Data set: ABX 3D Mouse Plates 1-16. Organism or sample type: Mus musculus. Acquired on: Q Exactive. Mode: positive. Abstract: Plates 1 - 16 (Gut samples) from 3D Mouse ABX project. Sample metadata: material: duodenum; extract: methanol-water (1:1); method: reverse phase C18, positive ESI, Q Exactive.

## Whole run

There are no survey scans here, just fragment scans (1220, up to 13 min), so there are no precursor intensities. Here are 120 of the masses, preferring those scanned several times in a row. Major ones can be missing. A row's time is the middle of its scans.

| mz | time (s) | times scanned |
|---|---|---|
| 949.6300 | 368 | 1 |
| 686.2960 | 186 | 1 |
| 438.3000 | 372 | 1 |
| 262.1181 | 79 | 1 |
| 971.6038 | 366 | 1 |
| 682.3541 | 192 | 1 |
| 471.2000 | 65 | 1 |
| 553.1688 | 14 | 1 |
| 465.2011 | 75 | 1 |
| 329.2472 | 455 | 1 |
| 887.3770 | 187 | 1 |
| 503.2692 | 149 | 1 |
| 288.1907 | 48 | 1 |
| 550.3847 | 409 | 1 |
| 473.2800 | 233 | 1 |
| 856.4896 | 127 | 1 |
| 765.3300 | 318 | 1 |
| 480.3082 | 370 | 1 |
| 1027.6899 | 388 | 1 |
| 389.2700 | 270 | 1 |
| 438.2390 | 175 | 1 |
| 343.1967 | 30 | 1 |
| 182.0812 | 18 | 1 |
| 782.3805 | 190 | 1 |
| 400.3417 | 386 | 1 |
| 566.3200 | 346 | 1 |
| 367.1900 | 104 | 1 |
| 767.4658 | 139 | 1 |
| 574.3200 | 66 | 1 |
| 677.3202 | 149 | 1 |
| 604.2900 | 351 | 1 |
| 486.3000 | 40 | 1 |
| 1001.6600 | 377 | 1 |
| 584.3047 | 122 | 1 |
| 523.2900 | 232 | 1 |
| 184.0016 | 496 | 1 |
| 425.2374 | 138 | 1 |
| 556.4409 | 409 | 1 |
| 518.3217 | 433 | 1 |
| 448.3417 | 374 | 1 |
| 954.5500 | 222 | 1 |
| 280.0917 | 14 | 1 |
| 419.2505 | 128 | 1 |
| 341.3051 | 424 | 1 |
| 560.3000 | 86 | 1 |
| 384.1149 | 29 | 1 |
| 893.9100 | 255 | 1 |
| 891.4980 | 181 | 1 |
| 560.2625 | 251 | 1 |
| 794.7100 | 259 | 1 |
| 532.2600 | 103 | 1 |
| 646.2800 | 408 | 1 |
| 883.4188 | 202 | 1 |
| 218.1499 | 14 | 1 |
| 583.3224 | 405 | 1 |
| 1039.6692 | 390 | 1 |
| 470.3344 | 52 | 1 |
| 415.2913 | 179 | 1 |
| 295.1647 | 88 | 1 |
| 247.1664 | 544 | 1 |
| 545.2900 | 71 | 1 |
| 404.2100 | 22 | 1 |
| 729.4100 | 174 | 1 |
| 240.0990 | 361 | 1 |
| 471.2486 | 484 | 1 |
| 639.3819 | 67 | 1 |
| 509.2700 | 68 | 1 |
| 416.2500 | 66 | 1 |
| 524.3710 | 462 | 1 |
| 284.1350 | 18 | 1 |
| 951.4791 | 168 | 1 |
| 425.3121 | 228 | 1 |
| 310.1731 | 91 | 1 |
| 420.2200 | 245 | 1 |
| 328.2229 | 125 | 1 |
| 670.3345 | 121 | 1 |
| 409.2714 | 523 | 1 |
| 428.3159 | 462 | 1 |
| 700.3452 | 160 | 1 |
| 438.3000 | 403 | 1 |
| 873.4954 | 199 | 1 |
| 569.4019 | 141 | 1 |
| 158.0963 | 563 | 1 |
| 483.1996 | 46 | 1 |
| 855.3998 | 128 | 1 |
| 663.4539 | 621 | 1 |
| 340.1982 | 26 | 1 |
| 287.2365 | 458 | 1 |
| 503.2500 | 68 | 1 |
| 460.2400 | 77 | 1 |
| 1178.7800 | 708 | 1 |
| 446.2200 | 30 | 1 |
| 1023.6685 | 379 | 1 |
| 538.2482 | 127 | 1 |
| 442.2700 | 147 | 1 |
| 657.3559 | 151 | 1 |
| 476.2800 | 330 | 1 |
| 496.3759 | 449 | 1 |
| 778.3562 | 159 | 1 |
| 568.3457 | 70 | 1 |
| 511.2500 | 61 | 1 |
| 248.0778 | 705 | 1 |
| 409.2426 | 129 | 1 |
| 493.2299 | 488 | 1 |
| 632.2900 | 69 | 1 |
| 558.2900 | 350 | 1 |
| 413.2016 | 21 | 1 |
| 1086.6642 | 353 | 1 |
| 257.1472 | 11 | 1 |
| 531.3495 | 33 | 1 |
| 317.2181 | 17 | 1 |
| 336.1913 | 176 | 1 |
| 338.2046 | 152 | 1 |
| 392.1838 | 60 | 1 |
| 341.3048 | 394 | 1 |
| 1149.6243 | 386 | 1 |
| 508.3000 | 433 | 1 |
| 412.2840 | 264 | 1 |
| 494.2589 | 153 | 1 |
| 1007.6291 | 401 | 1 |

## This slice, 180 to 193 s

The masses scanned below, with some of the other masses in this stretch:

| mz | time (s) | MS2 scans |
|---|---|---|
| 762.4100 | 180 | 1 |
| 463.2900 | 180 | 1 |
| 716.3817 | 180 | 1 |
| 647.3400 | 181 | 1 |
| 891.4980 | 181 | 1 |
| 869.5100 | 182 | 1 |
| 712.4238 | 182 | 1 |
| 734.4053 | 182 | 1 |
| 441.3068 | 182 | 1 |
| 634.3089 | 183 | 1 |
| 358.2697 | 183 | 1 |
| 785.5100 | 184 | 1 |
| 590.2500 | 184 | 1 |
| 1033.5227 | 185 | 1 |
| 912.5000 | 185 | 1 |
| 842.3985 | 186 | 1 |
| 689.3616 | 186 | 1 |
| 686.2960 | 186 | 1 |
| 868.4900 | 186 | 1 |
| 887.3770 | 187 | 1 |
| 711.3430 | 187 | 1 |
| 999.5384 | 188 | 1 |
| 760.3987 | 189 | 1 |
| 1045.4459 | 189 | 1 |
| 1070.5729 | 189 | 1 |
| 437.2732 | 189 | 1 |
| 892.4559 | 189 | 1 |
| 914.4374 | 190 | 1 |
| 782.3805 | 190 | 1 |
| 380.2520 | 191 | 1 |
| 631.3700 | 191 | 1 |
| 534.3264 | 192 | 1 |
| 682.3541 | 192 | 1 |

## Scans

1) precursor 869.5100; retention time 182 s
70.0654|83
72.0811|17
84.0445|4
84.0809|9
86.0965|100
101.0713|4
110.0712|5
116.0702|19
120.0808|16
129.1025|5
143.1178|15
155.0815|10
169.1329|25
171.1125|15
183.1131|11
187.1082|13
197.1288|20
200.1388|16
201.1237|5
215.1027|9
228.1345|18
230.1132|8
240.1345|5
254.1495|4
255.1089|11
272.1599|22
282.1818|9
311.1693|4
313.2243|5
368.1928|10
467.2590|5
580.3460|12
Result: Small ions: 155.0815 C7H11N2O2+, 143.1178 C7H15N2O+, 120.0808 C8H10N+, 116.0702 C5H10NO2+, 86.0965 C5H12N+, 84.0809 C5H10N+, 72.0811 C4H10N+, 70.0654 C4H8N+. Commonly read as 120.0808 (phenylalanine immonium), 86.0965 (leucine or isoleucine immonium), 70.0654 (proline immonium), though other structures fit. No formula scored well. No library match.

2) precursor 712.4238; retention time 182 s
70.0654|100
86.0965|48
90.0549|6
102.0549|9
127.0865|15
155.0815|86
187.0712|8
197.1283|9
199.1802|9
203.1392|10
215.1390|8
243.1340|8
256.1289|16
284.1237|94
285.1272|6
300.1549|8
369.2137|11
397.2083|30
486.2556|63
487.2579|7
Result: Likely formula C33H57N7O10 ([M+H]+, ion C33H58N7O10+).
Assigned peaks: 70.0654 C4H8N+; 86.0965 C5H12N+; 90.0549 C3H8NO2+; 102.0549 C4H8NO2+; 127.0865 C6H11N2O+; 155.0815 C7H11N2O2+; 187.0712 C7H11N2O4+; 197.1283 C10H17N2O2+; 199.1802 C11H23N2O+; 203.1392 C9H19N2O3+; 215.1390 C10H19N2O3+; 243.1340 C11H19N2O4+; 256.1289 C11H18N3O4+; 284.1237 C12H18N3O5+; 300.1549 C13H22N3O5+; 369.2137 C17H29N4O5+; 486.2556 C21H36N5O8+

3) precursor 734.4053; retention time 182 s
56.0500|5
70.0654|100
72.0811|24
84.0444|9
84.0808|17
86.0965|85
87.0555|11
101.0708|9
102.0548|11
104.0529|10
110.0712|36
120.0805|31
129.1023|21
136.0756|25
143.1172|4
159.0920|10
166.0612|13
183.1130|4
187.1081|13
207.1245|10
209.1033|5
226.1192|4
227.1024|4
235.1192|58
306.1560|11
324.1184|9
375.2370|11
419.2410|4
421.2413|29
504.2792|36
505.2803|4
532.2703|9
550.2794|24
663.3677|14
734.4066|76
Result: Elutes with scan 2, and the two masses fit one molecule, C33H57N7O10, as [M+H]+ there and [M+Na]+ here. The ion is then C33H57N7NaO10+.
Assigned peaks: 56.0500 C3H6N+; 70.0654 C4H8N+; 72.0811 C4H10N+; 84.0444 C4H6NO+; 84.0808 C5H10N+; 86.0965 C5H12N+; 87.0555 C3H7N2O+; 101.0708 C4H9N2O+; 102.0548 C4H8NO2+; 110.0712 C5H8N3+; 120.0805 C8H10N+; 136.0756 C8H10NO+; 143.1172 C7H15N2O+; 159.0920 C10H11N2+; 166.0612 C7H8N3O2+; 183.1130 C9H15N2O2+; 187.1081 C8H15N2O3+; 207.1245 C10H15N4O+; 209.1033 C9H13N4O2+; 226.1192 C10H16N3O3+; 235.1192 C11H15N4O2+; 663.3677 C30H52N6NaO9+; 734.4066 C33H57N7NaO10+ (precursor)

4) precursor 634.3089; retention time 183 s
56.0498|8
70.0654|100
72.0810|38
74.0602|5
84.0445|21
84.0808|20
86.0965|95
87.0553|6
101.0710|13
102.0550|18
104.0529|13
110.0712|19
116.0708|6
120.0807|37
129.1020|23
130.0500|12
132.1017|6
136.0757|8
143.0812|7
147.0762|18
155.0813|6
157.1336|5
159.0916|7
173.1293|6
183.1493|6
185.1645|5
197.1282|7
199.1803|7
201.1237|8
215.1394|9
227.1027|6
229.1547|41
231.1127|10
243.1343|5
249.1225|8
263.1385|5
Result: Small ions: 159.0916 C10H11N2+, 155.0813 C7H11N2O2+, 147.0762 C5H11N2O3+, 143.0812 C6H11N2O2+, 136.0757 C8H10NO+, 132.1017 C6H14NO2+, 130.0500 C5H8NO3+, 120.0807 C8H10N+, 116.0708 C5H10NO2+, 110.0712 C5H8N3+, 102.0550 C4H8NO2+, 101.0710 C4H9N2O+, 87.0553 C3H7N2O+, 86.0965 C5H12N+, 84.0808 C5H10N+, 84.0445 C4H6NO+, 74.0602 C3H8NO+, 72.0810 C4H10N+, 70.0654 C4H8N+, 56.0498 C3H6N+. Commonly read as 120.0807 (phenylalanine immonium), 110.0712 (histidine immonium), 86.0965 (leucine or isoleucine immonium), though other structures fit. Formula candidates: C33H45N3NaO8+ 0.48. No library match.

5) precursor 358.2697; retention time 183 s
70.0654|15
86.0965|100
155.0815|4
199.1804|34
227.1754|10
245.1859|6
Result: Likely formula C18H35N3O4 ([M+H]+, ion C18H36N3O4+).
Candidates for C18H35N3O4 [M+H]+, with the chance of each: Leu-leu-leu, CC(C)CC(N)C(=O)NC(CC(C)C)C(=O)NC(CC(C)C)C(=O)O 15%; Ile-Ile-Ile, CCC(C)C(N)C(=O)NC(C(=O)NC(C(=O)O)C(C)CC)C(C)CC 4%; something else 81%
Assigned peaks: 70.0654 C4H8N+; 86.0965 C5H12N+; 155.0815 C7H11N2O2+; 199.1804 C11H23N2O+; 227.1754 C12H23N2O2+; 245.1859 C12H25N2O3+

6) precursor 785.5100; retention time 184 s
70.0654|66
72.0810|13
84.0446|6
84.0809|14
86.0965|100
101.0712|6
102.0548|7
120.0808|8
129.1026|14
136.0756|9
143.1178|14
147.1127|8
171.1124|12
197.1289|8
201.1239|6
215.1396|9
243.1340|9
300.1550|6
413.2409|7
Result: Tentative composition C37H69N8O10+.
Assigned peaks: 70.0654 C4H8N+; 72.0810 C4H10N+; 84.0446 C4H6NO+; 84.0809 C5H10N+; 86.0965 C5H12N+; 101.0712 C4H9N2O+; 102.0548 C4H8NO2+; 120.0808 C8H10N+; 136.0756 C8H10NO+; 143.1178 C7H15N2O+; 147.1127 C6H15N2O2+; 171.1124 C8H15N2O2+; 197.1289 C10H17N2O2+; 201.1239 C9H17N2O3+; 215.1396 C10H19N2O3+; 243.1340 C11H19N2O4+; 300.1550 C13H22N3O5+

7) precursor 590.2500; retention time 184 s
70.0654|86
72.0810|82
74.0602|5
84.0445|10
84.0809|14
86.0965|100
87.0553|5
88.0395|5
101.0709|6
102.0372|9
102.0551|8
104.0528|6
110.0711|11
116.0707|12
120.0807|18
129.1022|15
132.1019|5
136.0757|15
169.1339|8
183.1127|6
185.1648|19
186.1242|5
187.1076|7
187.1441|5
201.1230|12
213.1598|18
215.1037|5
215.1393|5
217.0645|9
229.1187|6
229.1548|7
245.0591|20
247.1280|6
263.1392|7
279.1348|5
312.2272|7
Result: Small ions: 169.1339 C9H17N2O+, 136.0757 C8H10NO+, 120.0807 C8H10N+, 116.0707 C5H10NO2+, 110.0711 C5H8N3+, 102.0551 C4H8NO2+, 101.0709 C4H9N2O+, 87.0553 C3H7N2O+, 86.0965 C5H12N+, 84.0809 C5H10N+, 84.0445 C4H6NO+, 74.0602 C3H8NO+, 72.0810 C4H10N+, 70.0654 C4H8N+. Commonly read as 120.0807 (phenylalanine immonium), 86.0965 (leucine or isoleucine immonium), 70.0654 (proline immonium), though other structures fit. No formula scored well. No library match.

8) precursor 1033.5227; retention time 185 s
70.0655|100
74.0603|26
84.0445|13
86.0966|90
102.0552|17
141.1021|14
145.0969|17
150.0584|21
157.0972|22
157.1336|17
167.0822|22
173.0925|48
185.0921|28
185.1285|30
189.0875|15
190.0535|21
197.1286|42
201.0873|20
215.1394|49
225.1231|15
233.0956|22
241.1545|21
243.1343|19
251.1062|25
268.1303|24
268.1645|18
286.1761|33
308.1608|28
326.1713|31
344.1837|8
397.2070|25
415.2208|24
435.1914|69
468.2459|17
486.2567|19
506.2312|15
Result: Small ions: 173.0925 C7H13N2O3+, 157.1336 C8H17N2O+, 157.0972 C7H13N2O2+, 145.0969 C6H13N2O2+, 141.1021 C7H13N2O+, 102.0552 C4H8NO2+, 86.0966 C5H12N+, 84.0445 C4H6NO+, 74.0603 C3H8NO+, 70.0655 C4H8N+. Commonly read as 86.0966 (leucine or isoleucine immonium), 70.0655 (proline immonium), though other structures fit. No formula scored well. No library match.

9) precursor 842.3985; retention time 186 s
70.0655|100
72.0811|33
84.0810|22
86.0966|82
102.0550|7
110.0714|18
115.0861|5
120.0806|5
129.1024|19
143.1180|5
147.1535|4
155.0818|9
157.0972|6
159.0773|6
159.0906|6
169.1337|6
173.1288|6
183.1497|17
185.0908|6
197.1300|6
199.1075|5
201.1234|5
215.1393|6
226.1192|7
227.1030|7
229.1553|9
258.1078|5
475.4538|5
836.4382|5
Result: Small ions: 173.1288 C8H17N2O2+, 169.1337 C9H17N2O+, 157.0972 C7H13N2O2+, 155.0818 C7H11N2O2+, 143.1180 C7H15N2O+, 110.0714 C5H8N3+, 102.0550 C4H8NO2+, 86.0966 C5H12N+, 84.0810 C5H10N+, 72.0811 C4H10N+, 70.0655 C4H8N+. Commonly read as 110.0714 (histidine immonium), 86.0966 (leucine or isoleucine immonium), 84.0810 (lysine or pipecolate immonium), though other structures fit. No formula scored well. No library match.

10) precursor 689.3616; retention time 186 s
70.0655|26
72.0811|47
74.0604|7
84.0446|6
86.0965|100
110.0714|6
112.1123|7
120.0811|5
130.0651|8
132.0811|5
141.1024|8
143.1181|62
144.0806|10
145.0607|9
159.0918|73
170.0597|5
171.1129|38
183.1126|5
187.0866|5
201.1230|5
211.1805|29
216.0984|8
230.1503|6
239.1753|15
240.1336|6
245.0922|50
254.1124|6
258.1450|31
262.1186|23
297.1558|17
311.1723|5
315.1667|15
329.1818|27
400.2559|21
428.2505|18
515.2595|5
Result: Tentative composition C32H49N8O9+.
Assigned peaks: 70.0655 C4H8N+; 72.0811 C4H10N+; 74.0604 C3H8NO+; 84.0446 C4H6NO+; 86.0965 C5H12N+; 110.0714 C5H8N3+; 112.1123 C7H14N+; 120.0811 C8H10N+; 130.0651 C9H8N+; 132.0811 C9H10N+; 141.1024 C7H13N2O+; 143.1181 C7H15N2O+; 144.0806 C10H10N+; 145.0607 C5H9N2O3+; 159.0918 C10H11N2+; 170.0597 C11H8NO+; 171.1129 C8H15N2O2+; 183.1126 C9H15N2O2+; 187.0866 C11H11N2O+; 201.1230 C9H17N2O3+; 211.1805 C12H23N2O+; 230.1503 C10H20N3O3+; 239.1753 C13H23N2O2+; 240.1336 C11H18N3O3+; 245.0922 C13H13N2O3+; 262.1186 C13H16N3O3+; 428.2505 C19H34N5O6+

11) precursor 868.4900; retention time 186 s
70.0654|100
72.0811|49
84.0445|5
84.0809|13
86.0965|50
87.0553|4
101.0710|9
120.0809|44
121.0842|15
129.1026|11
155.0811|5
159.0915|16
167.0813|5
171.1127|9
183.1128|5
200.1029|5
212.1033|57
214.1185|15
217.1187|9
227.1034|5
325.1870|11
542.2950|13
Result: Small ions: 171.1127 C8H15N2O2+, 159.0915 C10H11N2+, 120.0809 C8H10N+, 101.0710 C4H9N2O+, 86.0965 C5H12N+, 84.0809 C5H10N+, 72.0811 C4H10N+, 70.0654 C4H8N+. Commonly read as 159.0915 (tryptophan immonium), 120.0809 (phenylalanine immonium), 86.0965 (leucine or isoleucine immonium), though other structures fit. No formula scored well. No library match.

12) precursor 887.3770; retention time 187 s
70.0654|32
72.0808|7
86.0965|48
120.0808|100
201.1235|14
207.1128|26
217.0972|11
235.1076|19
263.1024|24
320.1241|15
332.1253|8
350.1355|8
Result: Tentative composition C40H55N8O15+.
Assigned peaks: 70.0654 C4H8N+; 72.0808 C4H10N+; 86.0965 C5H12N+; 120.0808 C8H10N+; 201.1235 C9H17N2O3+; 207.1128 C11H15N2O2+; 217.0972 C12H13N2O2+; 235.1076 C12H15N2O3+; 263.1024 C13H15N2O4+

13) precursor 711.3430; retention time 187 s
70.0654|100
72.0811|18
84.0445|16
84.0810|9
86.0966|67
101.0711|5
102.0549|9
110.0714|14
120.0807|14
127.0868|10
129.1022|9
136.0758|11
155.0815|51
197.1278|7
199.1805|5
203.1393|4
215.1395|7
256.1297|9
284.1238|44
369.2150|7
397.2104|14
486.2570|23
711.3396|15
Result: Small ions: 155.0815 C7H11N2O2+, 136.0758 C8H10NO+, 127.0868 C6H11N2O+, 120.0807 C8H10N+, 110.0714 C5H8N3+, 102.0549 C4H8NO2+, 86.0966 C5H12N+, 84.0810 C5H10N+, 84.0445 C4H6NO+, 72.0811 C4H10N+, 70.0654 C4H8N+. Commonly read as 86.0966 (leucine or isoleucine immonium), 84.0445 (glutamate or glutamine fragment), 70.0654 (proline immonium), though other structures fit. No formula scored well. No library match.

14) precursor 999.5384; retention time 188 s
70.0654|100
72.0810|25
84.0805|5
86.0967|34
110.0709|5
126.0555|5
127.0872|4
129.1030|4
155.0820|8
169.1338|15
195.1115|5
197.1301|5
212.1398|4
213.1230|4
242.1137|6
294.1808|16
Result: Tentative composition C54H75N6O12+. Another ion of the same compound would help confirm this.
Assigned peaks: 70.0654 C4H8N+; 72.0810 C4H10N+; 84.0805 C5H10N+; 86.0967 C5H12N+; 110.0709 C5H8N3+; 126.0555 C6H8NO2+; 127.0872 C6H11N2O+; 155.0820 C7H11N2O2+; 169.1338 C9H17N2O+; 212.1398 C10H18N3O2+; 213.1230 C10H17N2O3+; 242.1137 C10H16N3O4+; 294.1808 C15H24N3O3+

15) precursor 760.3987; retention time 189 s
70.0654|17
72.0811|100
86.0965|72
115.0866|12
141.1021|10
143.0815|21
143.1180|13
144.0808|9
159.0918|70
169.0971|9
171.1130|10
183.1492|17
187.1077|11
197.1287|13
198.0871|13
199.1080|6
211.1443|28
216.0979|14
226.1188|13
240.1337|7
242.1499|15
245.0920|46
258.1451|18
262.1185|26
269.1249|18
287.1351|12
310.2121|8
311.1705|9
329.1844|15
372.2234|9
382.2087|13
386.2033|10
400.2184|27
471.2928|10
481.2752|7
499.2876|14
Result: Likely formula C35H53N9O10 ([M+H]+, ion C35H54N9O10+). Likely class: Polypeptides.
Assigned peaks: 70.0654 C4H8N+; 72.0811 C4H10N+; 86.0965 C5H12N+; 115.0866 C5H11N2O+; 141.1021 C7H13N2O+; 143.0815 C6H11N2O2+; 143.1180 C7H15N2O+; 144.0808 C10H10N+; 159.0918 C10H11N2+; 169.0971 C8H13N2O2+; 171.1130 C8H15N2O2+; 183.1492 C10H19N2O+; 187.1077 C8H15N2O3+; 197.1287 C10H17N2O2+; 198.0871 C8H12N3O3+; 199.1080 C9H15N2O3+; 211.1443 C11H19N2O2+; 216.0979 C8H14N3O4+; 226.1188 C10H16N3O3+; 240.1337 C11H18N3O3+; 242.1499 C11H20N3O3+; 245.0920 C13H13N2O3+; 262.1185 C13H16N3O3+; 310.2121 C16H28N3O3+; 499.2876 C22H39N6O7+

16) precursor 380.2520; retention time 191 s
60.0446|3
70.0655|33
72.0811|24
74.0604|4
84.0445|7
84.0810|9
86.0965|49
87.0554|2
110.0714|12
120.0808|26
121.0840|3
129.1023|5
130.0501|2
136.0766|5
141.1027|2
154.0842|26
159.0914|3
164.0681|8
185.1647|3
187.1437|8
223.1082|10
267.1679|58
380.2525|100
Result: Likely formula C18H35N3O4 ([M+Na]+, ion C18H35N3NaO4+).
Assigned peaks: 60.0446 C2H6NO+; 70.0655 C4H8N+; 72.0811 C4H10N+; 74.0604 C3H8NO+; 84.0445 C4H6NO+; 84.0810 C5H10N+; 86.0965 C5H12N+; 87.0554 C3H7N2O+; 110.0714 C5H8N3+; 120.0808 C8H10N+; 130.0501 C5H8NO3+; 136.0766 C8H10NO+; 141.1027 C7H13N2O+; 154.0842 C6H13NNaO2+; 159.0914 C10H11N2+; 164.0681 C7H11NNaO2+; 185.1647 C10H21N2O+; 187.1437 C9H19N2O2+; 267.1679 C12H24N2NaO3+; 380.2525 C18H35N3NaO4+ (precursor)

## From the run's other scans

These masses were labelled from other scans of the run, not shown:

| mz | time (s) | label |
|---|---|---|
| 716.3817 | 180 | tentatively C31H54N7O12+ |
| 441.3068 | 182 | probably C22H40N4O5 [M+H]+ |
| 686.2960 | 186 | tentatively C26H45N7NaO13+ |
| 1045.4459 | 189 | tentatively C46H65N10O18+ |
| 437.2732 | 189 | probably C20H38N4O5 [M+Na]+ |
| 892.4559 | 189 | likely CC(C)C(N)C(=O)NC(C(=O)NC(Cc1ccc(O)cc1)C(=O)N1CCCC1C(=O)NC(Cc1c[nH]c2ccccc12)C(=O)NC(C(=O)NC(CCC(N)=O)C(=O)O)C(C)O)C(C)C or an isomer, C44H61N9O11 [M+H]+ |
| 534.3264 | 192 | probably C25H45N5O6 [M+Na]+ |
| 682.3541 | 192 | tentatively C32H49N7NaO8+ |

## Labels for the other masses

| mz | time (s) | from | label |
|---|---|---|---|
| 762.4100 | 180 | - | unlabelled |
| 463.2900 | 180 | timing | probably [M+Na]+ of the molecule that gives 441.3068 (C22H40N4O5) |
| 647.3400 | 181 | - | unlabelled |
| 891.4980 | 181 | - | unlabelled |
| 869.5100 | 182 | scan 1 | unlabelled |
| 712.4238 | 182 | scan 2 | probably C33H57N7O10 [M+H]+ |
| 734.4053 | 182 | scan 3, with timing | probably [M+Na]+ of the molecule that gives 712.4238 (C33H57N7O10) |
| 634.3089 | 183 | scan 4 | unlabelled |
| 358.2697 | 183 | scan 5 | probably C18H35N3O4 [M+H]+ |
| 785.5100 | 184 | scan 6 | tentatively C37H69N8O10+ |
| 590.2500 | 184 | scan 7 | unlabelled |
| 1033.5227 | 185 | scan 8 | unlabelled |
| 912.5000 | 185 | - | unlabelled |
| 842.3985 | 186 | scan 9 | unlabelled |
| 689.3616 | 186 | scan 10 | tentatively C32H49N8O9+ |
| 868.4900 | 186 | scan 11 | unlabelled |
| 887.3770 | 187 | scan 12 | tentatively C40H55N8O15+ |
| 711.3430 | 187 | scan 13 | unlabelled |
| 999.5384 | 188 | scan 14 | tentatively C54H75N6O12+ |
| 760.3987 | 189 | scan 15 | probably C35H53N9O10 [M+H]+ |
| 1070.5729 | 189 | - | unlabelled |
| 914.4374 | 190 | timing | probably [M+Na]+ of the molecule that gives 892.4559 (C44H61N9O11) |
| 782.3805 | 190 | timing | probably [M+Na]+ of the molecule that gives 760.3987 (C35H53N9O10) |
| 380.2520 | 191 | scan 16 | probably C18H35N3O4 [M+Na]+ |
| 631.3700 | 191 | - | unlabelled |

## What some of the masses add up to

- At 182 s, 2 masses probably come from one molecule, C33H57N7O10: 712.4238 [M+H]+ and 734.4053 [M+Na]+.
- At 182 s, 2 masses probably come from one molecule, C22H40N4O5: 441.3068 [M+H]+ and 463.2900 [M+Na]+.
- At 189 s, 2 masses probably come from one molecule, C35H53N9O10: 760.3987 [M+H]+ and 782.3805 [M+Na]+.
- At 189 s, 2 masses probably come from one molecule, likely CC(C)C(N)C(=O)NC(C(=O)NC(Cc1ccc(O)cc1)C(=O)N1CCCC1C(=O)NC(Cc1c[nH]c2ccccc12)C(=O)NC(C(=O)NC(CCC(N)=O)C(=O)O)C(C)O)C(C)C or an isomer (C44H61N9O11): 892.4559 [M+H]+ and 914.4374 [M+Na]+.